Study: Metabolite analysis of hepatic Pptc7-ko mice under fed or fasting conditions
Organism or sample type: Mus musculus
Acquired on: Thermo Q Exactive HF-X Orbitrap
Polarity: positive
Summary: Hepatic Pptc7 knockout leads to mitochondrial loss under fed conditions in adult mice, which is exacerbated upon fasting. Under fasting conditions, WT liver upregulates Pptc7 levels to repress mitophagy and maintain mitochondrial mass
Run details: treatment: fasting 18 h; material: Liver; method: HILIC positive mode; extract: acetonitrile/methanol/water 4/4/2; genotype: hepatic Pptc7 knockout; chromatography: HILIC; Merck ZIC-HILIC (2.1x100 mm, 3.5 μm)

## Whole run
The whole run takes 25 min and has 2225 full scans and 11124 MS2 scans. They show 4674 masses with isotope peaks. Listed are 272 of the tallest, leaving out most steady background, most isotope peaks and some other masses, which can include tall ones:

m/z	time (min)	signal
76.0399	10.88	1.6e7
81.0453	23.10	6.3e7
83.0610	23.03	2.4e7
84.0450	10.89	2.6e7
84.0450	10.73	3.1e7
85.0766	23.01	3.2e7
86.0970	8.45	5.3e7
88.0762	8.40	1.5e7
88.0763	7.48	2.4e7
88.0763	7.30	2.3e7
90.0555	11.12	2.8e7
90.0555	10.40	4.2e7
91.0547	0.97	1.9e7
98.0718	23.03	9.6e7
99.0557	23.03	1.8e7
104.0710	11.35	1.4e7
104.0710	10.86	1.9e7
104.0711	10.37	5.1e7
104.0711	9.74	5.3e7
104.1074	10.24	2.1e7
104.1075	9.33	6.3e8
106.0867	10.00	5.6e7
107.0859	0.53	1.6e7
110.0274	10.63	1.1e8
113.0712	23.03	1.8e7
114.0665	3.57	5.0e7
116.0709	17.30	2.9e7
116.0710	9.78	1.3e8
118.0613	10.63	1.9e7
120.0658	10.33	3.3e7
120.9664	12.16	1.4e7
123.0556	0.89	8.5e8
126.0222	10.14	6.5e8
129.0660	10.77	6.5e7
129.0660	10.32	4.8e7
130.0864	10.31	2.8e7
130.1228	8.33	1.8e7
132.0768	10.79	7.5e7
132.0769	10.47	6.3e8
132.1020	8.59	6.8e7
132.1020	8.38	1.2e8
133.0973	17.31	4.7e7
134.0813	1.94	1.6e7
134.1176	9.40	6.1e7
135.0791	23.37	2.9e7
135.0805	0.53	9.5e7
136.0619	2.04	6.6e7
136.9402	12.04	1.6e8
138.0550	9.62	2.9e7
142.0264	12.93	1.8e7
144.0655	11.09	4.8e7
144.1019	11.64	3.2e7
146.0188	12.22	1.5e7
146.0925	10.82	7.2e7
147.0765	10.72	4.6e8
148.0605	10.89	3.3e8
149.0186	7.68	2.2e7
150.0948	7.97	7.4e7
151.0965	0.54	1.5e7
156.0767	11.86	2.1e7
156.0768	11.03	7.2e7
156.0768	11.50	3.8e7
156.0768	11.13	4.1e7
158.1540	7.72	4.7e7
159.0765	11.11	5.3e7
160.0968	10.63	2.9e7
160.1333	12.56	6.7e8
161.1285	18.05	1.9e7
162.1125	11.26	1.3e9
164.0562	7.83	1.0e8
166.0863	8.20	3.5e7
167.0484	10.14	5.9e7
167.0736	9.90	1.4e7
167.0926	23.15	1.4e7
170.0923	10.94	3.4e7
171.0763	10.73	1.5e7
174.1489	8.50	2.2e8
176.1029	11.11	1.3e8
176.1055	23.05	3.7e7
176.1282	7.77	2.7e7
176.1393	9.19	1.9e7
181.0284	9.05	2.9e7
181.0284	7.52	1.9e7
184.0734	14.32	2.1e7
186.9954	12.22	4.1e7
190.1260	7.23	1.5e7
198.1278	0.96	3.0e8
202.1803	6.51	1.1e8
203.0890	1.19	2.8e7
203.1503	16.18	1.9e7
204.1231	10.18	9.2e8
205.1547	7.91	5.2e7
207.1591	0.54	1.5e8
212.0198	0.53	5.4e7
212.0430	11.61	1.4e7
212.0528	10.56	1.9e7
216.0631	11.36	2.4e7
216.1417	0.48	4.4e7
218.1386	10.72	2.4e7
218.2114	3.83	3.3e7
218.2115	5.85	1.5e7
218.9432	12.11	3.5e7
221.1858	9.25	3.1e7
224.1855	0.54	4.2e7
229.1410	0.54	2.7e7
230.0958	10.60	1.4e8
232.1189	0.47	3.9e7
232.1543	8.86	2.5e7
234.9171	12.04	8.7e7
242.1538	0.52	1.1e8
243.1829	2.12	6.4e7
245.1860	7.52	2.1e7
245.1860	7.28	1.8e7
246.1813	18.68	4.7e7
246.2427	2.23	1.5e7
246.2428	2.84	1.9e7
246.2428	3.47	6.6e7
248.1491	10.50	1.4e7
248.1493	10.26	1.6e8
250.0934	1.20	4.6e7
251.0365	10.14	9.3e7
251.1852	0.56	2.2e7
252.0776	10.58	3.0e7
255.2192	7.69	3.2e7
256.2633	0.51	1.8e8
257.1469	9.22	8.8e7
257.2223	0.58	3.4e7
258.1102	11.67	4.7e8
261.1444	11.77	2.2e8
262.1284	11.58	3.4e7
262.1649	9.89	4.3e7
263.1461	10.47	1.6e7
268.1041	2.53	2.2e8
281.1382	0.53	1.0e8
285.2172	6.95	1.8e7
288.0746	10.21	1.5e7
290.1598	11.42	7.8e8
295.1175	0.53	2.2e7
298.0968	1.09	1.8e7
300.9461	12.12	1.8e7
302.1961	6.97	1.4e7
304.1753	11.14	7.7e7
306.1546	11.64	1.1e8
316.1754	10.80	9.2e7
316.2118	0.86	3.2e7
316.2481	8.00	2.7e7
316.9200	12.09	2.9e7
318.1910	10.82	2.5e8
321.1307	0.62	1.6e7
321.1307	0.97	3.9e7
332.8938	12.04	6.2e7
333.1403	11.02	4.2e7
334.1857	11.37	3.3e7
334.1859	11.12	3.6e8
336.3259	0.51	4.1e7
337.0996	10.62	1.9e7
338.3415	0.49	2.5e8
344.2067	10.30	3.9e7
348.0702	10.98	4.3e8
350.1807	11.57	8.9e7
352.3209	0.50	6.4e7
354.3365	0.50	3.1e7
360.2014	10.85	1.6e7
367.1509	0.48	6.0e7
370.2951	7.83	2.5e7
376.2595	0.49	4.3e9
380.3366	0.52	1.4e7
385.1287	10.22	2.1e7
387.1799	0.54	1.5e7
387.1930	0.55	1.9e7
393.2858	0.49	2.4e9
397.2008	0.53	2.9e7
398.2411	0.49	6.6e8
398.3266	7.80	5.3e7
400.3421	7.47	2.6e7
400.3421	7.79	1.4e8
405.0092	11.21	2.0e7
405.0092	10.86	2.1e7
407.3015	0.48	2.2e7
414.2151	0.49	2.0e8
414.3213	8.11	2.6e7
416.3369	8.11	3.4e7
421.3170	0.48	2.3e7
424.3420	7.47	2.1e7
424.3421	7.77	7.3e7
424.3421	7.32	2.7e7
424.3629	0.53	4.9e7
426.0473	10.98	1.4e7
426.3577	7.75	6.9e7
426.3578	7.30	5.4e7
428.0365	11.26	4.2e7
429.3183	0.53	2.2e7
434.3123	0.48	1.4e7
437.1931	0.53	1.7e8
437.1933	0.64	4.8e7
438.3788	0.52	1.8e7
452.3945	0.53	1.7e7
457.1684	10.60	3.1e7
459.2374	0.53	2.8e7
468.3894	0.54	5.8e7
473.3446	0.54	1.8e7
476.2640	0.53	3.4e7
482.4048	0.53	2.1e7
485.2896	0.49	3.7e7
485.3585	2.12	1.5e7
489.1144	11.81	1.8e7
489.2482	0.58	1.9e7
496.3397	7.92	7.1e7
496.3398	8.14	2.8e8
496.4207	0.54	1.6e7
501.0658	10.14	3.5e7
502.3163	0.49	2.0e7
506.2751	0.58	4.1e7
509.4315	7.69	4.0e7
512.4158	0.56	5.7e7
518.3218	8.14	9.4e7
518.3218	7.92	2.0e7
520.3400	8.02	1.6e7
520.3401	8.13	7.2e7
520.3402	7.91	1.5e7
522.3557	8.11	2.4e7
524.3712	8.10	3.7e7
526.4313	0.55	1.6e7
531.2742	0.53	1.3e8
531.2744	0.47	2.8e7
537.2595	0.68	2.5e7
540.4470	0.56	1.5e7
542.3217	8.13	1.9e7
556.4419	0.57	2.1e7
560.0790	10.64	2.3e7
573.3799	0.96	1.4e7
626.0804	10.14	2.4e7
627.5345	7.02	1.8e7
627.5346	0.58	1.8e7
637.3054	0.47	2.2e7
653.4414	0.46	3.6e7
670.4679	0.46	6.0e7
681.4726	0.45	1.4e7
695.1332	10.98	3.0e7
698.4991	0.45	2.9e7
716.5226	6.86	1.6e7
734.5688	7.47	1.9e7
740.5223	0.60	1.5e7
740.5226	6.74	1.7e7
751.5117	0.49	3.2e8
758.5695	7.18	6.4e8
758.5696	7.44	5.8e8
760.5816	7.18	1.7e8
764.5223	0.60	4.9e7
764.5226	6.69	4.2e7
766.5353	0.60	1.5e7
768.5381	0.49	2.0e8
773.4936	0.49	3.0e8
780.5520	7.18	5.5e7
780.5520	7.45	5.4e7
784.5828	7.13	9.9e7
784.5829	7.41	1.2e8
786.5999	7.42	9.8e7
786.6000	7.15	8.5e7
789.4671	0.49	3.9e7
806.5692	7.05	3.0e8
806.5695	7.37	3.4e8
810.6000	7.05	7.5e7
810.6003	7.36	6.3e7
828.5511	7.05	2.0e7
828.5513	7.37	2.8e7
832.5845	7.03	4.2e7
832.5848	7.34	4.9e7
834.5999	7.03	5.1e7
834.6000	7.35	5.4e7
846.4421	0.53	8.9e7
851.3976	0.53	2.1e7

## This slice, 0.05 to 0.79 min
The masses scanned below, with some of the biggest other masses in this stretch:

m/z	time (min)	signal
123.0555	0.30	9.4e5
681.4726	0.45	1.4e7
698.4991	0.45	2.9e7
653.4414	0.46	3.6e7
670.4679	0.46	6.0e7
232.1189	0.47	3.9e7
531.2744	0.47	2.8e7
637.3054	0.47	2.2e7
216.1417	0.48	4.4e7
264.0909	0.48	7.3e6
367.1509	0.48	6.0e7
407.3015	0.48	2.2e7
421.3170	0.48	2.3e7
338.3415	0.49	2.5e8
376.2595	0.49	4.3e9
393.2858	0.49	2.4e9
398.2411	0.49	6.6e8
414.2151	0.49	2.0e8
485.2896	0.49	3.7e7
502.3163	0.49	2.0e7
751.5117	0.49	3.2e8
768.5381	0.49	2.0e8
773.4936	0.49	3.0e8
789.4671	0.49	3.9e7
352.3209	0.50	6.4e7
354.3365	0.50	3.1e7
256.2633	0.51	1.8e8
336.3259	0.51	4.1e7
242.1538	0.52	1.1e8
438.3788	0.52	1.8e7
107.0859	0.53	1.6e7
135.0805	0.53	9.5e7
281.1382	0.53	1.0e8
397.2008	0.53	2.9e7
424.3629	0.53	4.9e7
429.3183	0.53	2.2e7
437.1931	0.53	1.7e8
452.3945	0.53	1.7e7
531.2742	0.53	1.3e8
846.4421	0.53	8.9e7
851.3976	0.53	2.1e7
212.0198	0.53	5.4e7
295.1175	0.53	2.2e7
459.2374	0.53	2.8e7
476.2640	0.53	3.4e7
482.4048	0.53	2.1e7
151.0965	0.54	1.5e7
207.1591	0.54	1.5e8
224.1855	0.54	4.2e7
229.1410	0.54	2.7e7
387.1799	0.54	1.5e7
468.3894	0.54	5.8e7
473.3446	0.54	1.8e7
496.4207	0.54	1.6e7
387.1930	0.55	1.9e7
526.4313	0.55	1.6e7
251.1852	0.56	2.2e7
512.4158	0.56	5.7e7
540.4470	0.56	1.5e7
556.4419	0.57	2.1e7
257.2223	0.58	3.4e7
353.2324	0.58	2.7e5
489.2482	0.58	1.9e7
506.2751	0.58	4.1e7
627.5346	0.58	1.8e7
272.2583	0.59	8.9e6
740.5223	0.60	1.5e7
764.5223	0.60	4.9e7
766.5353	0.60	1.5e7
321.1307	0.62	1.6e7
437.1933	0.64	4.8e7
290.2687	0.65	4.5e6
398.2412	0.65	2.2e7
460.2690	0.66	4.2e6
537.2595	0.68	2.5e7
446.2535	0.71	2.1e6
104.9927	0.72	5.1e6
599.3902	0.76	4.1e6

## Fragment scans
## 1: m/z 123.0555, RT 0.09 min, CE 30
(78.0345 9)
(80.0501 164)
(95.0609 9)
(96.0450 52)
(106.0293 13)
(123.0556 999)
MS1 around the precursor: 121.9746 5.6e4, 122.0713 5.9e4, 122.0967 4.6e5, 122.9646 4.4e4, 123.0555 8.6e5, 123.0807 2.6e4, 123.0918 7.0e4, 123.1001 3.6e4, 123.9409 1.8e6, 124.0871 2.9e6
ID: The ion is C6H7N2O+.
Peaks: 123.0556 = C6H7N2O+ (precursor); 106.0293 = C6H4NO+; 96.0450 = C5H6NO+; 95.0609 = C5H7N2+; 80.0501 = C5H6N+; 78.0345 = C5H4N+

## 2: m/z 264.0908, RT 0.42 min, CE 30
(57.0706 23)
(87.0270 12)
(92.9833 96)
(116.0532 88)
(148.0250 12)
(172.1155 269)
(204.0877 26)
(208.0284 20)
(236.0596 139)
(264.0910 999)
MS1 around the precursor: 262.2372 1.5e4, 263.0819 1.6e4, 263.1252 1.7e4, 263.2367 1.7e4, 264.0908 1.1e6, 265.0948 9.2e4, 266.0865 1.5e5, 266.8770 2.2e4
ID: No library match. No confident formula. Mass differences fit C2H4 to 236.0596. Small ions: 57.0706 C4H9+.

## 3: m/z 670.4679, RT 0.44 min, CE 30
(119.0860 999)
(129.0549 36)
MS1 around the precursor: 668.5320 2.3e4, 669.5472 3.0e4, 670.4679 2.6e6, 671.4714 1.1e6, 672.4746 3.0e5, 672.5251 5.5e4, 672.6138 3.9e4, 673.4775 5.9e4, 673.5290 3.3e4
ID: Best ion formula, uncertain: C40H64NO7+.
Peaks: 119.0860 = C9H11+

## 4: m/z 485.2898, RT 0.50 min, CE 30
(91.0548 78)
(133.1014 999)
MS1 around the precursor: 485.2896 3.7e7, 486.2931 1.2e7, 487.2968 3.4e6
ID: [M+H]+ of C29H40O6; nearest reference CCCc1ccc(C2OC(C(O)CO)C3OC(c4ccc(CCC)cc4)OC(CCC)C3O2)cc1, or a close isomer. (Benzenoids > Benzene and substituted derivatives).
Peaks: 133.1014 = C10H13+; 91.0548 = C7H7+

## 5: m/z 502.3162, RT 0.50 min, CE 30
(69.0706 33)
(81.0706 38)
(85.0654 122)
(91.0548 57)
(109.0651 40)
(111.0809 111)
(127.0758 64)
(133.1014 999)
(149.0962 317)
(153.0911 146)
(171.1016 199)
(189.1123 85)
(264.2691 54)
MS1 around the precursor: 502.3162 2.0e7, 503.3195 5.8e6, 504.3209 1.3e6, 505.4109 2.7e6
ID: Appears at about the same time as scan 4, and together they fit one molecule, C29H40O6, as [M+H]+ there and [M+NH4]+ here. [M+NH4]+ of C29H40O6; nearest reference CCCc1ccc(C2OC(C(O)CO)C3OC(c4ccc(CCC)cc4)OC(CCC)C3O2)cc1, or a close isomer. Belongs to Benzenoids / Benzene and substituted derivatives.
Peaks: 189.1123 = C9H17O4+; 171.1016 = C9H15O3+; 153.0911 = C9H13O2+; 149.0962 = C10H13O+; 133.1014 = C10H13+; 109.0651 = C7H9O+; 91.0548 = C7H7+; 85.0654 = C5H9O+

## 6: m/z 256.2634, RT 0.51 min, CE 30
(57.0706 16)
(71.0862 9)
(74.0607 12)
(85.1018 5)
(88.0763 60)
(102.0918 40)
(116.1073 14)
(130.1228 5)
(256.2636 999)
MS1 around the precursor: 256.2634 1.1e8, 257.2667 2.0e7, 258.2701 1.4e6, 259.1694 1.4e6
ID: Level 2: Palmitamide | C16H33NO | [M+H]+ | CCCCCCCCCCCCCCCC(N)=O In shorthand, FA 16:0 amide. Branching and double-bond position are not determined by this spectrum.
Peaks: 256.2636 = C16H34NO+ (precursor); 130.1228 = C7H16NO+; 116.1073 = C6H14NO+; 102.0918 = C5H12NO+; 88.0763 = C4H10NO+; 85.1018 = C6H13+; 74.0607 = C3H8NO+; 71.0862 = C5H11+; 57.0706 = C4H9+

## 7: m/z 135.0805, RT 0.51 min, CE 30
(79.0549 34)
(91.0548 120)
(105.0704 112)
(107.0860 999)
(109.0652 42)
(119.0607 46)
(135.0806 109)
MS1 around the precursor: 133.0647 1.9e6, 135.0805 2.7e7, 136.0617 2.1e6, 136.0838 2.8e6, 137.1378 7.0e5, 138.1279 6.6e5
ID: The ion is C9H11O+. Class: Benzene and substituted derivatives.
Peaks: 135.0806 = C9H11O+ (precursor); 109.0652 = C7H9O+; 107.0860 = C8H11+; 105.0704 = C8H9+; 91.0548 = C7H7+

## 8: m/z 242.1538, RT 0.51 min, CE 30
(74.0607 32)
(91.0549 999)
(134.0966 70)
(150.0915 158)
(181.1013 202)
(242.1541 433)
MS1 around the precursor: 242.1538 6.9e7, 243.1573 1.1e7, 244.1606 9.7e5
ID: The ion is C16H20NO+. Class: Benzene and substituted derivatives.
Peaks: 242.1541 = C16H20NO+ (precursor); 181.1013 = C14H13+; 150.0915 = C9H12NO+; 134.0966 = C9H12N+; 91.0549 = C7H7+

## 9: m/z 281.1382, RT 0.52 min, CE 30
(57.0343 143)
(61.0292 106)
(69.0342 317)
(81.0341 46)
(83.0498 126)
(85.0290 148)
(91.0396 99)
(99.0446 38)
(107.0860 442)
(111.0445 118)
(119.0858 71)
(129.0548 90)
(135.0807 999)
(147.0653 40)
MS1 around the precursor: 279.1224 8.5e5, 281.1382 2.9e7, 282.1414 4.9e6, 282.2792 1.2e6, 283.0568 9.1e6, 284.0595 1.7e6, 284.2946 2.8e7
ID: The ion is C15H21O5+.
Peaks: 147.0653 = C6H11O4+; 135.0807 = C9H11O+; 129.0548 = C6H9O3+; 119.0858 = C9H11+; 111.0445 = C6H7O2+; 107.0860 = C8H11+; 91.0396 = C3H7O3+; 85.0290 = C4H5O2+; 83.0498 = C5H7O+; 81.0341 = C5H5O+; 69.0342 = C4H5O+; 61.0292 = C2H5O2+; 57.0343 = C3H5O+
Structure candidates for C15H22O6 [M+H-H2O]+, most likely first: Cc1ccc(C2OC(CO)C(O)C(C(O)CO)O2)cc1C 27%; Cc1ccc(C2OCC(O)C(C(O)C(O)CO)O2)cc1C 9%; Cc1ccc(C2OCC(O)C(C(O)C(O)CO)O2)c(C)c1 7%; not listed 57%

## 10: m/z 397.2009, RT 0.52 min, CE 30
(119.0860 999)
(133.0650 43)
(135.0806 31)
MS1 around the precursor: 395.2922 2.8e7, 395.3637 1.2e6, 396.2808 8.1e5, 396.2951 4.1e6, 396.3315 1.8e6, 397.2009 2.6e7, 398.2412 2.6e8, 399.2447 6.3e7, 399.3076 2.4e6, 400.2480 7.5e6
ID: The ion is C24H29O5+.
Peaks: 133.0650 = C9H9O+; 119.0860 = C9H11+

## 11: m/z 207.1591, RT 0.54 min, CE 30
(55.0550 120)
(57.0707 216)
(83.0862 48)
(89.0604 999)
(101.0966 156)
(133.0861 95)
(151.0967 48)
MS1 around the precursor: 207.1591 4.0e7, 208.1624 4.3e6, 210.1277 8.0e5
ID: C10H22O4, seen as [M+H]+; assigned to Triethylene glycol monobutyl ether, CCCCOCCOCCOCCO.
Peaks: 151.0967 = C6H15O4+; 133.0861 = C6H13O3+; 101.0966 = C6H13O+; 89.0604 = C4H9O2+; 83.0862 = C6H11+; 57.0707 = C4H9+; 55.0550 = C4H7+
Structure candidates for C10H22O4 [M+H]+, most likely first: Triethylene glycol monobutyl ether, CCCCOCCOCCOCCO 92%; not listed 8%

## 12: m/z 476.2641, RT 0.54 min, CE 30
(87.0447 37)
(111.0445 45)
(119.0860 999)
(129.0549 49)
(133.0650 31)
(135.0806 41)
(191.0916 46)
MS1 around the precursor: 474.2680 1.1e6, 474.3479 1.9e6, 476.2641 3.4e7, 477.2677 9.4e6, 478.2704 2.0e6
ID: Best ion formula, uncertain: C26H38NO7+.
Peaks: 191.0916 = C8H15O5+; 135.0806 = C9H11O+; 129.0549 = C6H9O3+; 119.0860 = C9H11+; 111.0445 = C6H7O2+

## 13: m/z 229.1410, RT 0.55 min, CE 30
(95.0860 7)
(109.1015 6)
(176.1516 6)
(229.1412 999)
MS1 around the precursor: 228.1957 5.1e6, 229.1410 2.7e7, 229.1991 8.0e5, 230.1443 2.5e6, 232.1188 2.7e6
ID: Appears at about the same time as scan 11, and the two masses fit one molecule, C10H22O4, as [M+H]+ there and [M+Na]+ here. C10H22O4, seen as [M+Na]+; assigned to Triethylene glycol monobutyl ether, CCCCOCCOCCOCCO. Class: Organooxygen compounds. Another ion of the same compound would help confirm this.
Peaks: 229.1412 = C10H22NaO4+ (precursor); 109.1015 = C8H13+; 95.0860 = C7H11+

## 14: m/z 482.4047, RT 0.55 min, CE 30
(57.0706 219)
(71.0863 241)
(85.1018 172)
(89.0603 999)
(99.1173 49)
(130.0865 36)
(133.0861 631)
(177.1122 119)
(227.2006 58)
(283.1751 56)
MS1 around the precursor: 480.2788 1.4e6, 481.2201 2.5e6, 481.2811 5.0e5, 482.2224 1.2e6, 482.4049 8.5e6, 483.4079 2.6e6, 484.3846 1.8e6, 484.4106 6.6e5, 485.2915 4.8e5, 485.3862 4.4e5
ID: C25H56NO7+; most likely C25H52O7 as [M+NH4]+. No structure assigned. Class: Organooxygen compounds.
Peaks: 227.2006 = C14H27O2+; 99.1173 = C7H15+; 85.1018 = C6H13+; 71.0863 = C5H11+; 57.0706 = C4H9+

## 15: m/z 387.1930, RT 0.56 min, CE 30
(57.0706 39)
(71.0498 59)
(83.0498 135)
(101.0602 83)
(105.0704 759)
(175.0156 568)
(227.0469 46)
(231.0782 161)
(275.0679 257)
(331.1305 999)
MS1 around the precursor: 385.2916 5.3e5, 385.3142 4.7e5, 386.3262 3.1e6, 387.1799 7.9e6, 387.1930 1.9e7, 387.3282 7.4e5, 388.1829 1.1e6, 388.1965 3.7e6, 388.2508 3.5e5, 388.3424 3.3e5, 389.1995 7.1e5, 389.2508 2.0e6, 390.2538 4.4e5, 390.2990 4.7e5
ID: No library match. No confident formula. Mass differences fit C4H8 to 331.1305. Small ions: 105.0704 C8H9+, 101.0602 C5H9O2+, 83.0498 C5H7O+, 71.0498 C4H7O+.

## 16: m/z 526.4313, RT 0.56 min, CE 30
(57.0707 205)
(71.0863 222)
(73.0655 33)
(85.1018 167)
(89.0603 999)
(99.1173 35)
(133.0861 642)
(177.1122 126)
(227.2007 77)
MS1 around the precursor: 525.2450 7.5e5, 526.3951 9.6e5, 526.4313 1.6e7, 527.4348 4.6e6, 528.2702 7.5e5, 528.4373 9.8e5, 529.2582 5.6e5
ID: Tentatively CCCCCCCCCCCCCOCCOCCOCCOCCOCCOCCOCCO or a related isomer (C27H56O8, [M+NH4]+). Class: Organooxygen compounds.
Peaks: 227.2007 = C14H27O2+; 85.1018 = C6H13+; 71.0863 = C5H11+; 57.0707 = C4H9+

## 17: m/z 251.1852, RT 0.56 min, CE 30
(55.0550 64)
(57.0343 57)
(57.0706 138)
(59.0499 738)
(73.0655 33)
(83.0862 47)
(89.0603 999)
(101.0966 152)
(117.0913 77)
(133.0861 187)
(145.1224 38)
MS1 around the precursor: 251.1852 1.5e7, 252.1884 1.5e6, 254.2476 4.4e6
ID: C12H27O5+; most likely C12H26O5 as [M+H]+. No structure assigned. Class: Organooxygen compounds.
Peaks: 133.0861 = C6H13O3+; 117.0913 = C6H13O2+; 101.0966 = C6H13O+; 89.0603 = C4H9O2+; 83.0862 = C6H11+; 59.0499 = C3H7O+; 57.0706 = C4H9+; 57.0343 = C3H5O+; 55.0550 = C4H7+
Structure candidates for C12H26O5 [M+H]+, most likely first: Tetraethyleneglycol monobutyl ether, CCCCOCCOCCOCCOCCO 24%; not listed 76%

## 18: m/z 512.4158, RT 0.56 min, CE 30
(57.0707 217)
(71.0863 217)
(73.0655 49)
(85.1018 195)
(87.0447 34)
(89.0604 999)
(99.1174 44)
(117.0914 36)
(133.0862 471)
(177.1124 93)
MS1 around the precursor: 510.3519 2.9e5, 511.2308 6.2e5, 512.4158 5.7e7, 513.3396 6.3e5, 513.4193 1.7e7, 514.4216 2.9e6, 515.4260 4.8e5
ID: Tentatively Dodecylheptaglycol, CCCCCCCCCCCCOCCOCCOCCOCCOCCOCCOCCO or a related isomer (C26H54O8, [M+NH4]+). Class: Organooxygen compounds.
Peaks: 177.1124 = C8H17O4+; 133.0862 = C6H13O3+; 99.1174 = C7H15+; 89.0604 = C4H9O2+; 85.1018 = C6H13+; 73.0655 = C4H9O+; 71.0863 = C5H11+; 57.0707 = C4H9+

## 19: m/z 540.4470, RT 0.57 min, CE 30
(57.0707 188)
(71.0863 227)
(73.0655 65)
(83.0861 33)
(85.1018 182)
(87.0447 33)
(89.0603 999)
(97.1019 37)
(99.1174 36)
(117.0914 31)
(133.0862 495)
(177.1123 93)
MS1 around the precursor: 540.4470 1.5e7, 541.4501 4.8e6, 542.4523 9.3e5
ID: C28H62NO8+; most likely C28H58O8 as [M+NH4]+. No structure assigned. Class: Organooxygen compounds.
Peaks: 85.1018 = C6H13+; 73.0655 = C4H9O+; 71.0863 = C5H11+; 57.0707 = C4H9+
Structure candidates for C28H58O8 [M+NH4]+, most likely first: CCCCCCCCCCCCCCOCCOCCOCCOCCOCCOCCOCCO 48%; not listed 52%

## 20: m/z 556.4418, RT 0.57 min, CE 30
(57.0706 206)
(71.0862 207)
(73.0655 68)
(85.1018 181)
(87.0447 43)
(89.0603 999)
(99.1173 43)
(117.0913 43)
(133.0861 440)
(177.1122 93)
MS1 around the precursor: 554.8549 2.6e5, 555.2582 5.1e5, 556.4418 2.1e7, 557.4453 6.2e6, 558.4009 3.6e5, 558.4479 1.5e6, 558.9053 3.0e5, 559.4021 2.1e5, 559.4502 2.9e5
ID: Likely Octaethylene glycol monododecyl ether, CCCCCCCCCCCCOCCOCCOCCOCCOCCOCCOCCOCCO or a close isomer (C28H58O9, [M+NH4]+). Class: Organooxygen compounds.
Peaks: 177.1122 = C8H17O4+; 133.0861 = C6H13O3+; 117.0913 = C6H13O2+; 99.1173 = C7H15+; 89.0603 = C4H9O2+; 87.0447 = C4H7O2+; 85.1018 = C6H13+; 73.0655 = C4H9O+; 71.0862 = C5H11+; 57.0706 = C4H9+

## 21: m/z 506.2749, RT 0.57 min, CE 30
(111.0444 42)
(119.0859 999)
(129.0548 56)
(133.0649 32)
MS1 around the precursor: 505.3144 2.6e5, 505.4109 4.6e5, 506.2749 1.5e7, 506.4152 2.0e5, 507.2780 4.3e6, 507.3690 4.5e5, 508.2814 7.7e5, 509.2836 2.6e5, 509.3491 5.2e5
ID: Best ion formula, uncertain: C27H40NO8+.
Peaks: 129.0548 = C6H9O3+; 119.0859 = C9H11+; 111.0444 = C6H7O2+

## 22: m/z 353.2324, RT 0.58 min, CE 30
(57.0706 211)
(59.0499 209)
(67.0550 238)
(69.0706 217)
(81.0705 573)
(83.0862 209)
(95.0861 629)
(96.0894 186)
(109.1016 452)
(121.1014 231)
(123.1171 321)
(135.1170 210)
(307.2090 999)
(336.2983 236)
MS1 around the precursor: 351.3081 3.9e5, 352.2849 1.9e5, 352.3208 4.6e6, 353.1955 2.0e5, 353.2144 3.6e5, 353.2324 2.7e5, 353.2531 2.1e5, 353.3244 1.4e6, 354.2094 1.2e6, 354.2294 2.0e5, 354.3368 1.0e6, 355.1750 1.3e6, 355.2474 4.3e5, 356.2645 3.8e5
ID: Best ion formula, uncertain: C20H33O5+. The spectrum may be mixed.
Peaks: 135.1170 = C10H15+; 123.1171 = C9H15+; 121.1014 = C9H13+; 109.1016 = C8H13+; 95.0861 = C7H11+; 83.0862 = C6H11+; 81.0705 = C6H9+; 69.0706 = C5H9+; 67.0550 = C5H7+; 59.0499 = C3H7O+; 57.0706 = C4H9+

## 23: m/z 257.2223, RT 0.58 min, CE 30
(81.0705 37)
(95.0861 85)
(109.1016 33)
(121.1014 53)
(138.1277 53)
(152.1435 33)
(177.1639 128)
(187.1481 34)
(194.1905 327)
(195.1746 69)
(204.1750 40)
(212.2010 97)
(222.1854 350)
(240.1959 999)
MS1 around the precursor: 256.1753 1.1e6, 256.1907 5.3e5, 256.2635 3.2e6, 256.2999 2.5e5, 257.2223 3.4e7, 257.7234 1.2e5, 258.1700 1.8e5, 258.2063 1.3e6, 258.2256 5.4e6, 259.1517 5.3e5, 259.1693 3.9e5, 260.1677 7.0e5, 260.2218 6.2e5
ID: C14H29N2O2+; most likely C14H28N2O2 as [M+H]+. No structure assigned.
Peaks: 240.1959 = C14H26NO2+; 222.1854 = C14H24NO+; 212.2010 = C13H26NO+; 204.1750 = C14H22N+; 195.1746 = C13H23O+; 194.1905 = C13H24N+; 177.1639 = C13H21+; 138.1277 = C9H16N+; 121.1014 = C9H13+; 95.0861 = C7H11+
Structure candidates, most likely first: tetradecanediamide, NC(=O)CCCCCCCCCCCCC(N)=O as [M+H]+ 44%; 13-cyanotridecanoic acid, N#CCCCCCCCCCCCCC(=O)O as [M+NH4]+ 7%; not listed 49%

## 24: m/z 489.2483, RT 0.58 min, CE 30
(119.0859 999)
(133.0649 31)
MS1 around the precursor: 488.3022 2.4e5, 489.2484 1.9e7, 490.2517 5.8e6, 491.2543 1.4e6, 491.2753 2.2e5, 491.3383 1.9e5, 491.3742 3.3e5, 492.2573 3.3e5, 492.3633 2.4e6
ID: The ion is C27H37O8+.
Peaks: 119.0859 = C9H11+

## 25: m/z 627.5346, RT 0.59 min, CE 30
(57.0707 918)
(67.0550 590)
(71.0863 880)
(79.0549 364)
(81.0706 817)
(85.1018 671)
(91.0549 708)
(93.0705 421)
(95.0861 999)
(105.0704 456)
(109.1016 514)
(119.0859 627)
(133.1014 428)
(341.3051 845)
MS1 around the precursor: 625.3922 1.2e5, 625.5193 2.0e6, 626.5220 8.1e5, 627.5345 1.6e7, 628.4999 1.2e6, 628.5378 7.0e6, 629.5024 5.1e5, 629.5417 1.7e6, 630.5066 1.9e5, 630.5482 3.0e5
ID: Best ion formula, uncertain: C41H71O4+.
Peaks: 133.1014 = C10H13+; 119.0859 = C9H11+; 109.1016 = C8H13+; 105.0704 = C8H9+; 95.0861 = C7H11+; 93.0705 = C7H9+; 91.0549 = C7H7+; 85.1018 = C6H13+; 81.0706 = C6H9+; 79.0549 = C6H7+; 71.0863 = C5H11+; 67.0550 = C5H7+; 57.0707 = C4H9+

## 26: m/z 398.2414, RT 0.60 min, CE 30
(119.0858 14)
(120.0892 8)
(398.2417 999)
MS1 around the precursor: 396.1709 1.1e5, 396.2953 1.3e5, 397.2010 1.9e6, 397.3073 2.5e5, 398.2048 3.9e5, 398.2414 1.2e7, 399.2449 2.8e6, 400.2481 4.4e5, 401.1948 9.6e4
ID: [M+Na]+ of C21H33N3O3, probably CC(C)(C)C(=O)Nc1cc(NC(=O)C(C)(C)C)cc(NC(=O)C(C)(C)C)c1. Another ion of the same compound would help confirm this.
Peaks: 398.2417 = C21H33N3NaO3+ (precursor); 119.0858 = C9H11+

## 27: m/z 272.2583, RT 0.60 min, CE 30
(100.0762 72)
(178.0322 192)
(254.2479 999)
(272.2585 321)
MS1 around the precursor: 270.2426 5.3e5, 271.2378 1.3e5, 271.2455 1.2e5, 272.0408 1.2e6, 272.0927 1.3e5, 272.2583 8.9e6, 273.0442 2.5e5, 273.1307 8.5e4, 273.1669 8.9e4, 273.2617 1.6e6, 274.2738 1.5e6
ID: C16H34NO2+; most likely C16H33NO2 as [M+H]+. No structure assigned.
Peaks: 272.2585 = C16H34NO2+ (precursor); 254.2479 = C16H32NO+; 100.0762 = C5H10NO+
Structure candidates for C16H33NO2 [M+H]+, most likely first: CCCCCCCCCCCCN1CCOC(O)C1 (in silico) 11%; not listed 89%

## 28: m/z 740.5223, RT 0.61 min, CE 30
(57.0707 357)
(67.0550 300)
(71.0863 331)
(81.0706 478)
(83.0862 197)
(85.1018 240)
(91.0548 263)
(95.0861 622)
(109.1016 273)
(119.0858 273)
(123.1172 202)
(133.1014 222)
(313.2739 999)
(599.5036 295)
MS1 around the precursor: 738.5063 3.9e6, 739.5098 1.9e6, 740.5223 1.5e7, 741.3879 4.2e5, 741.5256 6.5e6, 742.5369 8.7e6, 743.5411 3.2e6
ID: The ion is C41H75NO8P+. Class: Glycerophospholipids.
Peaks: 133.1014 = C10H13+; 123.1172 = C9H15+; 119.0858 = C9H11+; 109.1016 = C8H13+; 95.0861 = C7H11+; 91.0548 = C7H7+; 85.1018 = C6H13+; 83.0862 = C6H11+; 81.0706 = C6H9+; 71.0863 = C5H11+; 67.0550 = C5H7+; 57.0707 = C4H9+

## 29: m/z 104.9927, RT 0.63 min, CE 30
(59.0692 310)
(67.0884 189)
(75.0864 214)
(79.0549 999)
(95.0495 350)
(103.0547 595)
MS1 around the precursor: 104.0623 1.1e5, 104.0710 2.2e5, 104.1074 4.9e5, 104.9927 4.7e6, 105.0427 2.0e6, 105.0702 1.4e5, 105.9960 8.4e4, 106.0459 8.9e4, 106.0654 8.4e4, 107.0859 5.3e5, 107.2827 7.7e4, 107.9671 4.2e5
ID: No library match. No confident formula.

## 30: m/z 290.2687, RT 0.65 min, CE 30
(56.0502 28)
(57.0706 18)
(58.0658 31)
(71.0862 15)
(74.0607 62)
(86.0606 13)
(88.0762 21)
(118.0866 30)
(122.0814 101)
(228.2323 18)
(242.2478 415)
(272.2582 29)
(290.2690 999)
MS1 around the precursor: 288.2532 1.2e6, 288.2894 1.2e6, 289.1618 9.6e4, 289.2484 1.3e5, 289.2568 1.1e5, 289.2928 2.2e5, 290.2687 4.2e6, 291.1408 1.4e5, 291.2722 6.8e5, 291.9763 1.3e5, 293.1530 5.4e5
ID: Tentatively N,N-bis(2-hydroxyethyl)dodecan-1-amine oxide, CCCCCCCCCCCC[N+]([O-])(CCO)CCO or a related isomer (C16H35NO3, [M+H]+). Class: Organonitrogen compounds.
Peaks: 290.2690 = C16H36NO3+ (precursor); 242.2478 = C15H32NO+; 228.2323 = C14H30NO+; 122.0814 = C4H12NO3+; 118.0866 = C5H12NO2+; 88.0762 = C4H10NO+; 74.0607 = C3H8NO+; 58.0658 = C3H8N+; 57.0706 = C4H9+; 56.0502 = C3H6N+
Structure candidates for C16H35NO3 [M+H]+, most likely first: N,N-bis(2-hydroxyethyl)dodecan-1-amine oxide, CCCCCCCCCCCC[N+]([O-])(CCO)CCO 31%; not listed 69%

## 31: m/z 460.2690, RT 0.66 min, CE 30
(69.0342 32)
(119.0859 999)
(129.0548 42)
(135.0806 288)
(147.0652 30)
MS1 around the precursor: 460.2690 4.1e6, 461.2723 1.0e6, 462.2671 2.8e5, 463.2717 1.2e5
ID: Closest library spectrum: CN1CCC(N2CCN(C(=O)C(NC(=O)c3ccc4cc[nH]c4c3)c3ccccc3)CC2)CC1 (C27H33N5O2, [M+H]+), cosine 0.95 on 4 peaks; too weak to name it. Ranked ion formulas (unconfirmed): C26H38NO6+, score 0.89. Assuming C26H38NO6+: fragment formulas: 135.0806 C9H11O+, 129.0548 C6H9O3+, 119.0859 C9H11+.

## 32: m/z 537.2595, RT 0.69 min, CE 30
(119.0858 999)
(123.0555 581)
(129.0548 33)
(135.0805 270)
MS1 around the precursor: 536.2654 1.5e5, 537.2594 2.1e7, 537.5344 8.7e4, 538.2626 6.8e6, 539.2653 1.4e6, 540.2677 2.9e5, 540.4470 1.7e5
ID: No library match. Ranked ion formulas (unconfirmed): C30H37N2O7+, score 0.80. Assuming C30H37N2O7+: fragment formulas: 135.0805 C9H11O+, 123.0555 C6H7N2O+, 119.0858 C9H11+.

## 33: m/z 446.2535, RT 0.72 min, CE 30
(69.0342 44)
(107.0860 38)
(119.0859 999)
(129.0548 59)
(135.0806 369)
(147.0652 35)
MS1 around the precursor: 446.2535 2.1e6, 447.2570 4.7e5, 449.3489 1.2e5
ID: The ion is C25H36NO6+.
Peaks: 135.0806 = C9H11O+; 129.0548 = C6H9O3+; 119.0859 = C9H11+; 69.0342 = C4H5O+

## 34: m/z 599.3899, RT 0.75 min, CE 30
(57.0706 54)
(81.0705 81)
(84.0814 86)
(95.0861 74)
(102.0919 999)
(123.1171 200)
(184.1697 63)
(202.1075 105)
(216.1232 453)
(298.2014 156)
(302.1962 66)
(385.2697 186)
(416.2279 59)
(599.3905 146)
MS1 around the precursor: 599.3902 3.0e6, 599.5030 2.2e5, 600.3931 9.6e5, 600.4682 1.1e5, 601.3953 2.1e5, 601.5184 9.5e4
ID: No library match. No confident formula. Small ions: 123.1171 C9H15+, 102.0919 C5H12NO+, 95.0861 C7H11+, 84.0814 C5H10N+, 81.0705 C6H9+.

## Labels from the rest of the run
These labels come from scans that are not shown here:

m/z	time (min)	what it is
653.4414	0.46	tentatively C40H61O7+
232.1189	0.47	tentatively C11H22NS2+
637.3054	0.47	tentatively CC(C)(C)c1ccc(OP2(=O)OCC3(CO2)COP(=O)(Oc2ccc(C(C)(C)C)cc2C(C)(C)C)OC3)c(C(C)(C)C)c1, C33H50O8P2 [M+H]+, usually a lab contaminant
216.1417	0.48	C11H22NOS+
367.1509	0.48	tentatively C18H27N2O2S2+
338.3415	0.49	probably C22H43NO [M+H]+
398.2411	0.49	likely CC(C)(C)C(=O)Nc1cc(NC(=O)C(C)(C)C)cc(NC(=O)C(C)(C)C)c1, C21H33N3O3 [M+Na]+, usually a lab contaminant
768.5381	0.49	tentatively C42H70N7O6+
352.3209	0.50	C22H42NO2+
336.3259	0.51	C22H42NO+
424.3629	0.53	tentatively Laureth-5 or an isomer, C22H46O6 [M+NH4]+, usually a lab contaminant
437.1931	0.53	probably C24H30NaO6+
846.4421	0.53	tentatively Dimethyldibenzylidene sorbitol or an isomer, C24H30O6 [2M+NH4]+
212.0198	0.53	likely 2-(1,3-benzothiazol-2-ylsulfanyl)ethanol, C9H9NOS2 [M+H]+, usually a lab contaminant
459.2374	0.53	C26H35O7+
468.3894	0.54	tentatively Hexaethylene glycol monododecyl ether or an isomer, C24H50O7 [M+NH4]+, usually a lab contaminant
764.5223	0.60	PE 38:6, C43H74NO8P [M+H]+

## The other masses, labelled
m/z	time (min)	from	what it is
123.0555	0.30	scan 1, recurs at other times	C6H7N2O+ (perhaps background, or a peak's tail)
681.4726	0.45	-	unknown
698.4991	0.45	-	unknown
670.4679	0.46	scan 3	tentatively C40H64NO7+
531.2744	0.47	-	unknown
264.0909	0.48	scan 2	unknown
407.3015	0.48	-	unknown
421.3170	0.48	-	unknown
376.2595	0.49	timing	probably [M+H]+ of the molecule that gives 398.2411 (C21H33N3O3), usually a lab contaminant
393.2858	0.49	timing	probably [M+NH4]+ of the molecule that gives 398.2411 (C21H33N3O3), usually a lab contaminant
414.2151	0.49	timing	probably [M+K]+ of the molecule that gives 398.2411 (C21H33N3O3), usually a lab contaminant
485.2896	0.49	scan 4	tentatively CCCc1ccc(C2OC(C(O)CO)C3OC(c4ccc(CCC)cc4)OC(CCC)C3O2)cc1 or an isomer, C29H40O6 [M+H]+
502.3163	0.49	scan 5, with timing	probably [M+NH4]+ of the molecule that gives 485.2896 (C29H40O6)
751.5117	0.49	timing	probably [2M+H]+ of the molecule that gives 398.2411 (C21H33N3O3), usually a lab contaminant
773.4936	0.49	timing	probably [2M+Na]+ of the molecule that gives 398.2411 (C21H33N3O3), usually a lab contaminant
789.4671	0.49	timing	probably [2M+K]+ of the molecule that gives 398.2411 (C21H33N3O3), usually a lab contaminant
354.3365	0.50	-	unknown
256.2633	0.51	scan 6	putatively Palmitamide or an isomer, C16H33NO [M+H]+, usually a lab contaminant
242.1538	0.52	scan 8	C16H20NO+
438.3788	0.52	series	likely a PEG-type polymer or detergent, one of a series 44.026 Da apart in neutral mass
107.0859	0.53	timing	probably an in-source fragment of the molecule that gives 281.1382 (C15H21O5+)
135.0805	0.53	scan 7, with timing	C9H11O+, probably an in-source fragment of the molecule that gives 281.1382 (C15H21O5+)
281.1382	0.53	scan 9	C15H21O5+
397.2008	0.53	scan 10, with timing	probably [M+H-H2O]+ of the molecule that gives 846.4421 (tentatively Dimethyldibenzylidene sorbitol or an isomer)
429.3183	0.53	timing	probably [M+Na]+ of the molecule that gives 424.3629 (tentatively Laureth-5 or an isomer), usually a lab contaminant
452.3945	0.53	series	likely a PEG-type polymer or detergent, one of a series 44.026 Da apart in neutral mass
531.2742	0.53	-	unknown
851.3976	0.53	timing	probably [2M+Na]+ of the molecule that gives 846.4421 (tentatively Dimethyldibenzylidene sorbitol or an isomer)
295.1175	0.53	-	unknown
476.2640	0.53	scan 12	tentatively C26H38NO7+
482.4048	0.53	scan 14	probably C25H52O7 [M+NH4]+, in a PEG-type series, so probably a contaminant
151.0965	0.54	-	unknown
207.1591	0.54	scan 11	Triethylene glycol monobutyl ether, C10H22O4 [M+H]+, usually a lab contaminant
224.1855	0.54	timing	probably [M+NH4]+ of the molecule that gives 207.1591 (Triethylene glycol monobutyl ether), usually a lab contaminant
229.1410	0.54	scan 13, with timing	probably [M+Na]+ of the molecule that gives 207.1591 (Triethylene glycol monobutyl ether), usually a lab contaminant
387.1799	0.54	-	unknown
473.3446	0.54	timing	probably [M+Na]+ of the molecule that gives 468.3894 (tentatively Hexaethylene glycol monododecyl ether or an isomer), usually a lab contaminant
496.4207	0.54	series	likely a PEG-type polymer or detergent, one of a series 44.026 Da apart in neutral mass
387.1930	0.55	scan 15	unknown
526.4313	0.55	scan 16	tentatively CCCCCCCCCCCCCOCCOCCOCCOCCOCCOCCOCCO or an isomer, C27H56O8 [M+NH4]+, usually a lab contaminant
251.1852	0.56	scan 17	probably C12H26O5 [M+H]+
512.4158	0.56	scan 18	tentatively Dodecylheptaglycol or an isomer, C26H54O8 [M+NH4]+, usually a lab contaminant
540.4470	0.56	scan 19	probably C28H58O8 [M+NH4]+, in a PEG-type series, so probably a contaminant
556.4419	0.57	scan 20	likely Octaethylene glycol monododecyl ether or an isomer, C28H58O9 [M+NH4]+, usually a lab contaminant
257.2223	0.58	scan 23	probably C14H28N2O2 [M+H]+
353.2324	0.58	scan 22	tentatively C20H33O5+ (the spectrum may be mixed)
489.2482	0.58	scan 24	C27H37O8+
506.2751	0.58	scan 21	tentatively C27H40NO8+
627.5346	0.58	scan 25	tentatively C41H71O4+
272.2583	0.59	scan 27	probably C16H33NO2 [M+H]+
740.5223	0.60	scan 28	C41H75NO8P+
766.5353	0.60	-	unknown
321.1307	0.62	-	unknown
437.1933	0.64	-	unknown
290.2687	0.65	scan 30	tentatively N,N-bis(2-hydroxyethyl)dodecan-1-amine oxide or an isomer, C16H35NO3 [M+H]+, usually a lab contaminant
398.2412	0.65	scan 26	likely CC(C)(C)C(=O)Nc1cc(NC(=O)C(C)(C)C)cc(NC(=O)C(C)(C)C)c1, C21H33N3O3 [M+Na]+, usually a lab contaminant
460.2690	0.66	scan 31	unknown
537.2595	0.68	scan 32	unknown
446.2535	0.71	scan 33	C25H36NO6+
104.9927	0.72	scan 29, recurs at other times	unknown (perhaps background, or a peak's tail)
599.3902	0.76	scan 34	unknown

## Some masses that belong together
- At 0.49 min, 7 masses probably come from one molecule, likely CC(C)(C)C(=O)Nc1cc(NC(=O)C(C)(C)C)cc(NC(=O)C(C)(C)C)c1 (C21H33N3O3), usually a lab contaminant: 398.2411 [M+Na]+, 376.2595 [M+H]+, 393.2858 [M+NH4]+, 414.2151 [M+K]+, 751.5117 [2M+H]+, 773.4936 [2M+Na]+ and 789.4671 [2M+K]+.
- At 0.49 min, 2 masses probably come from one molecule, tentatively CCCc1ccc(C2OC(C(O)CO)C3OC(c4ccc(CCC)cc4)OC(CCC)C3O2)cc1 or an isomer (C29H40O6): 485.2896 [M+H]+ and 502.3163 [M+NH4]+.
- At 0.53 min, 2 masses probably come from one molecule, tentatively Laureth-5 or an isomer (C22H46O6), usually a lab contaminant: 424.3629 [M+NH4]+ and 429.3183 [M+Na]+.
- At 0.53 min, 3 masses probably come from one molecule, tentatively Dimethyldibenzylidene sorbitol or an isomer (C24H30O6): 846.4421 [2M+NH4]+, 397.2008 [M+H-H2O]+ and 851.3976 [2M+Na]+.
- At 0.54 min, 3 masses probably come from one molecule, Triethylene glycol monobutyl ether (C10H22O4), usually a lab contaminant: 207.1591 [M+H]+, 229.1410 [M+Na]+ and 224.1855 [M+NH4]+.
- At 0.54 min, 2 masses probably come from one molecule, tentatively Hexaethylene glycol monododecyl ether or an isomer (C24H50O7), usually a lab contaminant: 468.3894 [M+NH4]+ and 473.3446 [M+Na]+.